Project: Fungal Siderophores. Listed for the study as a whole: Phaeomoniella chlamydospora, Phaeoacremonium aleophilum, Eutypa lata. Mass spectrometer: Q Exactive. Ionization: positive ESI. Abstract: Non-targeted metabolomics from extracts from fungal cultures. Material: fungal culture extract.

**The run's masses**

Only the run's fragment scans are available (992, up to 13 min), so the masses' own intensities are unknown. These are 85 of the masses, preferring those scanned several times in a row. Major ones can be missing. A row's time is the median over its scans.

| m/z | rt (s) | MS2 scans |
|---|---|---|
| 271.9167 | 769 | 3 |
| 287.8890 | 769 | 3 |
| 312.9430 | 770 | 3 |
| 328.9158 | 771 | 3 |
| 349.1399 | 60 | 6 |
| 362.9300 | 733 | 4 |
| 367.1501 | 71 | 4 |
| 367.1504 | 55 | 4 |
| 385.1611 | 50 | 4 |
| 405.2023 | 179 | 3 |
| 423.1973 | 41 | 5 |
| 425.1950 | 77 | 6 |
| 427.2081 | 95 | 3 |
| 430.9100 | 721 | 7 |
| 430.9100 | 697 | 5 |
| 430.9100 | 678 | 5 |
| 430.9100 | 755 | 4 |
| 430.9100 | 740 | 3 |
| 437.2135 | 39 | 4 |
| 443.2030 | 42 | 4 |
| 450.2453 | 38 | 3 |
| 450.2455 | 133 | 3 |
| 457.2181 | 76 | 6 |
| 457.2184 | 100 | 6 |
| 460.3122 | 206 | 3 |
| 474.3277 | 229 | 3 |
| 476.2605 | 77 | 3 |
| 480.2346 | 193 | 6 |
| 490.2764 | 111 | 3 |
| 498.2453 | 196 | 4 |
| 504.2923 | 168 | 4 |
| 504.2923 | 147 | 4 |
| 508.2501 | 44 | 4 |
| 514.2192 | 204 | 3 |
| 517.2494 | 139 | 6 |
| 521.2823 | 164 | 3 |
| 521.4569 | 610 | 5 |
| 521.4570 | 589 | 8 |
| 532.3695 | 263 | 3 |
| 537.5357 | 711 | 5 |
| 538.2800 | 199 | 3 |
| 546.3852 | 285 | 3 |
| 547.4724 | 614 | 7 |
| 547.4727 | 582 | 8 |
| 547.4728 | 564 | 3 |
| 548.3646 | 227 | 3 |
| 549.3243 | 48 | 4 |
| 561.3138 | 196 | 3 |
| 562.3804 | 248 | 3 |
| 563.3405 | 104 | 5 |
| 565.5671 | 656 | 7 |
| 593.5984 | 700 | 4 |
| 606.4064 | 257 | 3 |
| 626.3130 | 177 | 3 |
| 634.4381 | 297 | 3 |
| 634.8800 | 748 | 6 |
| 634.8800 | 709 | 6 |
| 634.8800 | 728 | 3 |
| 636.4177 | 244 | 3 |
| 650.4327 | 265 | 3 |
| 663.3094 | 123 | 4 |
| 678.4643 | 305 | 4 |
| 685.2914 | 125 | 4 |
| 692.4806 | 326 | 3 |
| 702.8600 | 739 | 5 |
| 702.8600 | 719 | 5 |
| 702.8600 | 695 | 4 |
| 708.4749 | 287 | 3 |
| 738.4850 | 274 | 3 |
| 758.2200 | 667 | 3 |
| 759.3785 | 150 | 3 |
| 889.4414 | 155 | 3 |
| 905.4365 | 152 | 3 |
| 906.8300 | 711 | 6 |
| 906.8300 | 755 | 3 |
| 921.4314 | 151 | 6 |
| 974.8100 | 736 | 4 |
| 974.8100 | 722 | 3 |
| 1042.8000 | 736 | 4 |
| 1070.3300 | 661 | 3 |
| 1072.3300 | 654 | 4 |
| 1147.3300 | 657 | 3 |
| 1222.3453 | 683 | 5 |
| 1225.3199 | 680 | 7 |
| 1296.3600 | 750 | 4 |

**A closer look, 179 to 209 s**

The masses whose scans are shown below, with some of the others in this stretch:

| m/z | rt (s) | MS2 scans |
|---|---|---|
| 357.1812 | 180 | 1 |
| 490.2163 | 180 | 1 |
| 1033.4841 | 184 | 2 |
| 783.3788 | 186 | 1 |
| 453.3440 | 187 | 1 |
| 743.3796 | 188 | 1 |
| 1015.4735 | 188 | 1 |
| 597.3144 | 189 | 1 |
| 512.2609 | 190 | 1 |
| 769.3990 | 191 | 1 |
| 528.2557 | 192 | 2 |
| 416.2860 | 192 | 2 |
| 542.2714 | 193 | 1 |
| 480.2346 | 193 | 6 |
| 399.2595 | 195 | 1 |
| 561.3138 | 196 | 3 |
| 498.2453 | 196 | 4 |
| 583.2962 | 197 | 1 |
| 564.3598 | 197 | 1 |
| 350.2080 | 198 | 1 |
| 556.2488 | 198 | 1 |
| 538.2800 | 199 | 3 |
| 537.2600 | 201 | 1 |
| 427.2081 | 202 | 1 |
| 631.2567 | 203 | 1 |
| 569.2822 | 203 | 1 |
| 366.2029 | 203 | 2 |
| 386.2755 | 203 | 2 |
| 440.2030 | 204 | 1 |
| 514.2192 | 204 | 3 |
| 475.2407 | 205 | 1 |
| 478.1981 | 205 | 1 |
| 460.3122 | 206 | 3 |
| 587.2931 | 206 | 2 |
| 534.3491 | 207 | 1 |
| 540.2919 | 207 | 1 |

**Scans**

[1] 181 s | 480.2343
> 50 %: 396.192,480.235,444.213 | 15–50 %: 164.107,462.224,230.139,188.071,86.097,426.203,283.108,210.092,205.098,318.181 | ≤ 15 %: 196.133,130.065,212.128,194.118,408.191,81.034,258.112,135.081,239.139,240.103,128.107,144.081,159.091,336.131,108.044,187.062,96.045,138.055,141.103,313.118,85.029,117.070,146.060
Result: Likely formula C23H33N3O8 ([M+H]+, ion C23H34N3O8+). Class: Carboxylic acids and derivatives.
Candidates for C23H33N3O8 [M+H]+, with the chance of each: CC(C)CC(NCC(=O)C(O)C(O)C(O)CO)C(=O)NC(Cc1c[nH]c2ccccc12)C(=O)O (in silico): 12% | not listed: 88%
Assigned peaks: 81.034 C5H5O+ | 86.097 C5H12N+ | 96.045 C5H6NO+ | 108.044 C6H6NO+ | 128.107 C7H14NO+ | 130.065 C9H8N+ | 135.081 C9H11O+ | 138.055 C7H8NO2+ | 144.081 C10H10N+ | 159.091 C10H11N2+ | 164.107 C10H14NO+ | 188.071 C11H10NO2+ | 194.118 C11H16NO2+ | 196.133 C11H18NO2+ | 205.098 C11H13N2O2+ | 210.092 C14H12NO+ | 212.128 C11H18NO3+ | 230.139 C11H20NO4+ | 239.139 C12H19N2O3+ | 240.103 C15H14NO2+ | 258.112 C15H16NO3+ | 318.181 C17H24N3O3+ | 396.192 C22H26N3O4+ | 408.191 C23H26N3O4+ | 426.203 C23H28N3O5+ (3 H2O lost) | 444.213 C23H30N3O6+ (2 H2O lost) | 462.224 C23H32N3O7+ (H2O lost) | 480.235 C23H34N3O8+ precursor

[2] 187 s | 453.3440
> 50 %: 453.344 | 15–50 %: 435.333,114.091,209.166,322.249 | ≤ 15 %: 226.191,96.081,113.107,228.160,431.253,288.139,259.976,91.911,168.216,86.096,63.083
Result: Ion formula C24H45N4O4+; adduct and structure open. Class: Lactams.
Assigned peaks: 86.096 C5H12N+ | 96.081 C6H10N+ | 113.107 C6H13N2+ | 114.091 C6H12NO+ | 209.166 C12H21N2O+ | 226.191 C12H24N3O+ | 228.160 C12H22NO3+ | 322.249 C18H32N3O2+ | 435.333 C24H43N4O3+ (H2O lost) | 453.344 C24H45N4O4+ precursor

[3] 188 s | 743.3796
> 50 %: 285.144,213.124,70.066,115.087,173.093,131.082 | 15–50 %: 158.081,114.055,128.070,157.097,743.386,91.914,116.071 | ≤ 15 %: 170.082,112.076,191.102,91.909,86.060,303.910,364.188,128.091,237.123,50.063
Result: Ion formula C33H55N6O13+; adduct and structure open. A better scan would help confirm this.
Assigned peaks: 70.066 C4H8N+ | 86.060 C4H8NO+ | 112.076 C6H10NO+ | 114.055 C5H8NO2+ | 115.087 C5H11N2O+ | 116.071 C5H10NO2+ | 128.070 C6H10NO2+ | 131.082 C5H11N2O2+ | 157.097 C7H13N2O2+ | 158.081 C7H12NO3+ | 170.082 C8H12NO3+ | 173.093 C7H13N2O3+ | 213.124 C10H17N2O3+ | 237.123 C12H17N2O3+ | 743.386 C33H55N6O13+ precursor

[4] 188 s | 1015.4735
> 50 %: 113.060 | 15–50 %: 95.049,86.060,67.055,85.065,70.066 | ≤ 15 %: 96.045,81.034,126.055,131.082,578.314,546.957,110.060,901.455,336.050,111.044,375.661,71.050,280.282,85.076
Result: Small ions: 86.060 C4H8NO+, 70.066 C4H8N+, 67.055 C5H7+. Often a marker: 70.066 (proline immonium); isomers are possible.

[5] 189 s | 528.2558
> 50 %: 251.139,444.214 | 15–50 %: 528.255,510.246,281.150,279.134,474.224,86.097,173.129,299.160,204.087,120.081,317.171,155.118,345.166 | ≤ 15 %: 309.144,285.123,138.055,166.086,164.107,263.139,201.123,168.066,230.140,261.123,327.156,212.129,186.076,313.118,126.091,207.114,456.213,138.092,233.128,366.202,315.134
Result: Likely formula C24H37N3O10 ([M+H]+, ion C24H38N3O10+).
Assigned peaks: 86.097 C5H12N+ | 120.081 C8H10N+ | 126.091 C7H12NO+ | 138.055 C7H8NO2+ | 138.092 C8H12NO+ | 155.118 C8H15N2O+ | 164.107 C10H14NO+ | 166.086 C9H12NO2+ | 168.066 C8H10NO3+ | 173.129 C8H17N2O2+ | 186.076 C8H12NO4+ | 201.123 C9H17N2O3+ | 204.087 C8H14NO5+ | 207.114 C11H15N2O2+ | 212.129 C11H18NO3+ | 230.140 C11H20NO4+ | 233.128 C13H17N2O2+ | 251.139 C13H19N2O3+ | 261.123 C14H17N2O3+ | 263.139 C14H19N2O3+ | 279.134 C14H19N2O4+ | 281.150 C14H21N2O4+ | 285.123 C16H17N2O3+ | 299.160 C14H23N2O5+ | 309.144 C15H21N2O5+ | 317.171 C14H25N2O6+ | 327.156 C15H23N2O6+ | 345.166 C15H25N2O7+ | 366.202 C18H28N3O5+ | 444.214 C23H30N3O6+ | 456.213 C24H30N3O6+ | 474.224 C24H32N3O7+ (3 H2O lost) | 510.246 C24H36N3O9+ (H2O lost) | 528.255 C24H38N3O10+ precursor

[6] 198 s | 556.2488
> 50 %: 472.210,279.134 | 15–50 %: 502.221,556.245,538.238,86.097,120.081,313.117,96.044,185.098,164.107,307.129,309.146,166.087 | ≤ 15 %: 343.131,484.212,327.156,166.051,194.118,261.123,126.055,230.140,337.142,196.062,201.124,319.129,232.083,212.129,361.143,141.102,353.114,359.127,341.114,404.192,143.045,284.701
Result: Precursor loses H2O to 538.238, 3 H2O to 502.221. Formula candidates: C30H39NO7P+ 0.85. The first would be C30H38NO7P as [M+H]+. Assuming C30H39NO7P+: fragments: 538.238 C30H37NO6P+, 353.114 C17H22O6P+, 341.114 C16H22O6P+, 327.156 C13H28O7P+, 319.129 C14H24O6P+, 307.129 C13H24O6P+, 279.134 C12H24O5P+, 261.123 C12H22O4P+, 230.140 C11H20NO4+, 212.129 C11H18NO3+, 196.062 C9H10NO4+, 194.118 C11H16NO2+, 166.087 C9H12NO2+, 166.051 C8H8NO3+, 164.107 C10H14NO+, 126.055 C6H8NO2+, 120.081 C8H10N+, 96.044 C5H6NO+, 86.097 C5H12N+.

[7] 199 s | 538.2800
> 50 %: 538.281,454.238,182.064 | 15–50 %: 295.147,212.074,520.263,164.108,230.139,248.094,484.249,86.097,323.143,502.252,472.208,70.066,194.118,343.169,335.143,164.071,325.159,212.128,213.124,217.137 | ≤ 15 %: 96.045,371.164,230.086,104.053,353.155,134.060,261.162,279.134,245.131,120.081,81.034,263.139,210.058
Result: Precursor loses 3 H2O to 484.249. Small ions: 86.097 C5H12N+, 70.066 C4H8N+. Often a marker: 86.097 (leucine or isoleucine immonium), 70.066 (proline immonium); isomers are possible.

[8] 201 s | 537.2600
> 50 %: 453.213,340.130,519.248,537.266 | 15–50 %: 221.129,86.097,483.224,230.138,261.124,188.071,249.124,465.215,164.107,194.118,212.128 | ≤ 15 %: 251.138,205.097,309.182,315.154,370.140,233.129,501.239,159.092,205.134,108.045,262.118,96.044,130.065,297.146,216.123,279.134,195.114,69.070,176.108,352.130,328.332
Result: Precursor loses H2O to 519.248. Small ions: 86.097 C5H12N+, 69.070 C5H9+. Often a marker: 86.097 (leucine or isoleucine immonium); isomers are possible. Formula candidates: C30H37N2O7+ 0.30.

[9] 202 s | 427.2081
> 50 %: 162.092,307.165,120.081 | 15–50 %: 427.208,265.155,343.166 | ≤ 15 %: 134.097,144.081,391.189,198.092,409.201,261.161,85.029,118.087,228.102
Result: Likely formula C20H30N2O8 ([M+H]+, ion C20H31N2O8+). Class: Carboxylic acids and derivatives.
Assigned peaks: 120.081 C8H10N+ | 134.097 C9H12N+ | 144.081 C10H10N+ | 162.092 C10H12NO+ | 198.092 C13H12NO+ | 261.161 C15H21N2O2+ | 265.155 C14H21N2O3+ | 307.165 C16H23N2O4+ | 343.166 C19H23N2O4+ | 391.189 C20H27N2O6+ (2 H2O lost) | 409.201 C20H29N2O7+ (H2O lost) | 427.208 C20H31N2O8+ precursor

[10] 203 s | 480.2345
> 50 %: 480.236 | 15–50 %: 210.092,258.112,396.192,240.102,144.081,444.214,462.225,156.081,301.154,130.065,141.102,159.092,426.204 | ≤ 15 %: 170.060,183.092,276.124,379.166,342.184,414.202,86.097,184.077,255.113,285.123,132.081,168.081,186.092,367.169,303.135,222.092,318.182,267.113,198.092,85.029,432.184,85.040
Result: Likely formula C23H33N3O8 ([M+H]+, ion C23H34N3O8+). Class: Carboxylic acids and derivatives.
Assigned peaks: 85.029 C4H5O2+ | 85.040 C3H5N2O+ | 86.097 C5H12N+ | 130.065 C9H8N+ | 132.081 C9H10N+ | 141.102 C7H13N2O+ | 144.081 C10H10N+ | 156.081 C11H10N+ | 159.092 C10H11N2+ | 168.081 C12H10N+ | 170.060 C11H8NO+ | 183.092 C12H11N2+ | 184.077 C12H10NO+ | 186.092 C12H12NO+ | 198.092 C13H12NO+ | 210.092 C14H12NO+ | 222.092 C15H12NO+ | 240.102 C15H14NO2+ | 255.113 C15H15N2O2+ | 258.112 C15H16NO3+ | 276.124 C15H18NO4+ | 285.123 C16H17N2O3+ | 301.154 C17H21N2O3+ | 303.135 C16H19N2O4+ | 318.182 C17H24N3O3+ | 342.184 C19H24N3O3+ | 367.169 C21H23N2O4+ | 379.166 C22H23N2O4+ | 396.192 C22H26N3O4+ | 414.202 C22H28N3O5+ | 426.204 C23H28N3O5+ (3 H2O lost) | 444.214 C23H30N3O6+ (2 H2O lost) | 462.225 C23H32N3O7+ (H2O lost) | 480.236 C23H34N3O8+ precursor

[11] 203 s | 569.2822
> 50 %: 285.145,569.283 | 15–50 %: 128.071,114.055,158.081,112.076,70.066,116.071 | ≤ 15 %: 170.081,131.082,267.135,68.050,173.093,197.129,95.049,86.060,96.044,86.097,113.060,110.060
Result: Best ion formula, uncertain: C26H41N4O10+. This ion alone may not settle the call.
Assigned peaks: 68.050 C4H6N+ | 70.066 C4H8N+ | 95.049 C6H7O+ | 112.076 C6H10NO+ | 114.055 C5H8NO2+ | 116.071 C5H10NO2+ | 128.071 C6H10NO2+ | 131.082 C5H11N2O2+ | 158.081 C7H12NO3+ | 170.081 C8H12NO3+ | 173.093 C7H13N2O3+ | 197.129 C10H17N2O2+ | 267.135 C13H19N2O4+ | 285.145 C13H21N2O5+ | 569.283 C26H41N4O10+ precursor

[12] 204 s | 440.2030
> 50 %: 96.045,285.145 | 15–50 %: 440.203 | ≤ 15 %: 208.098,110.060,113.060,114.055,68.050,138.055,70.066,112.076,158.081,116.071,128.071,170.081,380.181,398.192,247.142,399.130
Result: Small ions: 116.071 C5H10NO2+, 114.055 C5H8NO2+, 70.066 C4H8N+, 68.050 C4H6N+. Formula candidates: C20H30N3O8+ 0.09; C18H35NO9P+ 0.08.

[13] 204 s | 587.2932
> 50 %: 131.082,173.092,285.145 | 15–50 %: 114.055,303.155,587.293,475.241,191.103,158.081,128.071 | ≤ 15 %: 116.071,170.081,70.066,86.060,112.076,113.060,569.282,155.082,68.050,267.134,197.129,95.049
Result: Likely formula C26H42N4O11 ([M+H]+, ion C26H43N4O11+). A better scan would help confirm this.
Candidates for C26H42N4O11 [M+H]+, with the chance of each: CC(=O)NC(CCCN(O)C(=O)C=C(C)CCOC(=O)C(CCCN(O)C(=O)C=C(C)CCO)NC(C)=O)C(=O)O (in silico): 18% | not listed: 82%
Assigned peaks: 70.066 C4H8N+ | 86.060 C4H8NO+ | 112.076 C6H10NO+ | 113.060 C6H9O2+ | 114.055 C5H8NO2+ | 116.071 C5H10NO2+ | 128.071 C6H10NO2+ | 131.082 C5H11N2O2+ | 155.082 C7H11N2O2+ | 158.081 C7H12NO3+ | 170.081 C8H12NO3+ | 173.092 C7H13N2O3+ | 191.103 C7H15N2O4+ | 285.145 C13H21N2O5+ | 303.155 C13H23N2O6+ | 569.282 C26H41N4O10+ (H2O lost) | 587.293 C26H43N4O11+ precursor

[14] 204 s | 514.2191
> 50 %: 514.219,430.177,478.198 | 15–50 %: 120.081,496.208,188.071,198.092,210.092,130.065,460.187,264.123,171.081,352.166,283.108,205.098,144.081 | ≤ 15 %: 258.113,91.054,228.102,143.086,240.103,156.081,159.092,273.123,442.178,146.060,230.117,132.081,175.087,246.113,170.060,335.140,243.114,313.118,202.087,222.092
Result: Likely formula C26H31N3O8 ([M+H]+, ion C26H32N3O8+). Class: Carboxylic acids and derivatives.
Candidates for C26H31N3O8 [M+H]+, with the chance of each: O=C(O)C(Cc1c[nH]c2ccccc12)NC(=O)C(Cc1ccccc1)NCC(=O)C(O)C(O)C(O)CO (in silico): 15% | not listed: 85%
Assigned peaks: 91.054 C7H7+ | 120.081 C8H10N+ | 130.065 C9H8N+ | 132.081 C9H10N+ | 143.086 C11H11+ | 144.081 C10H10N+ | 146.060 C9H8NO+ | 156.081 C11H10N+ | 159.092 C10H11N2+ | 170.060 C11H8NO+ | 171.081 C12H11O+ | 175.087 C10H11N2O+ | 188.071 C11H10NO2+ | 198.092 C13H12NO+ | 202.087 C12H12NO2+ | 205.098 C11H13N2O2+ | 210.092 C14H12NO+ | 222.092 C15H12NO+ | 228.102 C14H14NO2+ | 230.117 C14H16NO2+ | 240.103 C15H14NO2+ | 243.114 C14H15N2O2+ | 246.113 C14H16NO3+ | 258.113 C15H16NO3+ | 264.123 C14H18NO4+ | 273.123 C15H17N2O3+ | 283.108 C16H15N2O3+ | 313.118 C17H17N2O4+ | 335.140 C20H19N2O3+ | 352.166 C20H22N3O3+ | 430.177 C25H24N3O4+ | 442.178 C26H24N3O4+ | 460.187 C26H26N3O5+ (3 H2O lost) | 478.198 C26H28N3O6+ (2 H2O lost) | 496.208 C26H30N3O7+ (H2O lost) | 514.219 C26H32N3O8+ precursor

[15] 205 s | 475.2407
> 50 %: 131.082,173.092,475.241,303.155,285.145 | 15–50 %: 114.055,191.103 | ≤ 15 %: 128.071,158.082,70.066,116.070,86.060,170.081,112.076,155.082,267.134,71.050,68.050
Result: Small ions: 116.070 C5H10NO2+, 114.055 C5H8NO2+, 86.060 C4H8NO+, 70.066 C4H8N+.

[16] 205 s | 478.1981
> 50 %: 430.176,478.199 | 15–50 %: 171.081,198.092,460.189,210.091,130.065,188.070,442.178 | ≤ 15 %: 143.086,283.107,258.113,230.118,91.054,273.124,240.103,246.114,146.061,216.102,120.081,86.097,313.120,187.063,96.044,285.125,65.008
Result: Elutes with scan 14, and together they fit one molecule, C26H31N3O8, as [M+H]+ there and [M+H-2H2O]+ here. So this ion is probably C26H28N3O6+.
Assigned peaks: 86.097 C5H12N+ | 91.054 C7H7+ | 120.081 C8H10N+ | 130.065 C9H8N+ | 143.086 C11H11+ | 146.061 C9H8NO+ | 171.081 C12H11O+ | 188.070 C11H10NO2+ | 198.092 C13H12NO+ | 210.091 C14H12NO+ | 216.102 C13H14NO2+ | 230.118 C14H16NO2+ | 240.103 C15H14NO2+ | 246.114 C14H16NO3+ | 258.113 C15H16NO3+ | 273.124 C15H17N2O3+ | 283.107 C16H15N2O3+ | 313.120 C17H17N2O4+ | 430.176 C25H24N3O4+ (CH4O2 lost) | 442.178 C26H24N3O4+ (2 H2O lost) | 460.189 C26H26N3O5+ (H2O lost) | 478.199 C26H28N3O6+ precursor

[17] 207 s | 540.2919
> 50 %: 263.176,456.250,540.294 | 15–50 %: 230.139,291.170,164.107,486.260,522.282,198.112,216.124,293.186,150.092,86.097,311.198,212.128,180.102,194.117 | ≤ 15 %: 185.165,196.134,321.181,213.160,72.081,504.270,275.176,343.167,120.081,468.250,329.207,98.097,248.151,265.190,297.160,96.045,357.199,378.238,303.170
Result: Precursor loses H2O to 522.282, 3 H2O to 486.260. Formula candidates: C29H43NNaO7+ 0.52; C26H42N3O9+ 0.09. The first would be C29H43NO7 as [M+Na]+. Assuming C29H43NNaO7+: assigned product ions: 522.282 C29H41NNaO6+, 329.207 C19H30NaO3+, 321.181 C20H26NaO2+, 293.186 C19H26NaO+, 291.170 C19H24NaO+, 248.151 C11H22NO5+, 230.139 C11H20NO4+, 216.124 C10H18NO4+, 212.128 C11H18NO3+, 198.112 C10H16NO3+, 196.134 C11H18NO2+, 180.102 C10H14NO2+, 164.107 C10H14NO+, 150.092 C9H12NO+, 120.081 C8H10N+, 98.097 C6H12N+, 86.097 C5H12N+, 72.081 C4H10N+.

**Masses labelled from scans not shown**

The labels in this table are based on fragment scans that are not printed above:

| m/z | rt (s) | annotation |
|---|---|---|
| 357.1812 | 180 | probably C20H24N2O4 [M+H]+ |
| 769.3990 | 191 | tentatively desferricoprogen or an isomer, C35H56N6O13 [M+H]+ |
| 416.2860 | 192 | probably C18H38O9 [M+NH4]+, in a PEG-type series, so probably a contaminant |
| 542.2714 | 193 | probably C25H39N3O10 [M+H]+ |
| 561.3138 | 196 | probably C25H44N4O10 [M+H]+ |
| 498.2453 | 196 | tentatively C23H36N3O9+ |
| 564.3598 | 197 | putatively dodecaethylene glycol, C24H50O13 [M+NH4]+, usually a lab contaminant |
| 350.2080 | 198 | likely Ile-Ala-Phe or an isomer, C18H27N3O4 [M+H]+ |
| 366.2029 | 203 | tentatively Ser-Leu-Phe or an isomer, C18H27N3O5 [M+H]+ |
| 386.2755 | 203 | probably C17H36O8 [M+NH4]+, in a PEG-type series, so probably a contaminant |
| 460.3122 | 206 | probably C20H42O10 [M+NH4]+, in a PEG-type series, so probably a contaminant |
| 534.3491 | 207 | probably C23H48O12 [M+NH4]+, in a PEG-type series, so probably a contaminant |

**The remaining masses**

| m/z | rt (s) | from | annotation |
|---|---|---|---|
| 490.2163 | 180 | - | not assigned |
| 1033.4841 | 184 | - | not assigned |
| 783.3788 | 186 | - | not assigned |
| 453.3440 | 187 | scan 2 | C24H45N4O4+ |
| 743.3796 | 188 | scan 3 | probably C33H55N6O13+ |
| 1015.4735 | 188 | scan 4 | not assigned |
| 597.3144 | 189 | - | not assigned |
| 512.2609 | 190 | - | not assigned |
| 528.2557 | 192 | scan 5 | probably C24H37N3O10 [M+H]+ |
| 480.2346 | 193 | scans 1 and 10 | probably C23H33N3O8 [M+H]+ |
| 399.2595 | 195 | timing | probably [M+H]+ of the molecule that gives 416.2860 (C18H38O9), in a PEG-type series, so probably a contaminant |
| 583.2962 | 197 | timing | probably [M+Na]+ of the molecule that gives 561.3138 (C25H44N4O10) |
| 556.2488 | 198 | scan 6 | not assigned |
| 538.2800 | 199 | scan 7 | not assigned |
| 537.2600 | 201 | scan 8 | not assigned |
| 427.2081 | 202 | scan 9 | probably C20H30N2O8 [M+H]+ |
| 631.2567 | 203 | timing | probably [M+2Na-H]+ of the molecule that gives 587.2931 (C26H42N4O11) |
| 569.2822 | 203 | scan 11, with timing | probably [M+H-H2O]+ of the molecule that gives 587.2931 (C26H42N4O11) |
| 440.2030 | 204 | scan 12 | not assigned |
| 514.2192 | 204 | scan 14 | probably C26H31N3O8 [M+H]+ |
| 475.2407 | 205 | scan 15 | not assigned |
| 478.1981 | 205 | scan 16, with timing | probably [M+H-2H2O]+ of the molecule that gives 514.2192 (C26H31N3O8) |
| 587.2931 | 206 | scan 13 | probably C26H42N4O11 [M+H]+ |
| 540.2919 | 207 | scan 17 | not assigned |

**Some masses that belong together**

- At 192 s, 2 masses probably come from one molecule, C18H38O9, in a PEG-type series, so probably a contaminant: 416.2860 [M+NH4]+ and 399.2595 [M+H]+.
- At 196 s, 2 masses probably come from one molecule, C25H44N4O10: 561.3138 [M+H]+ and 583.2962 [M+Na]+.
- At 204 s, 2 masses probably come from one molecule, C26H31N3O8: 514.2192 [M+H]+ and 478.1981 [M+H-2H2O]+.
- At 206 s, 3 masses probably come from one molecule, C26H42N4O11: 587.2931 [M+H]+, 569.2822 [M+H-H2O]+ and 631.2567 [M+2Na-H]+.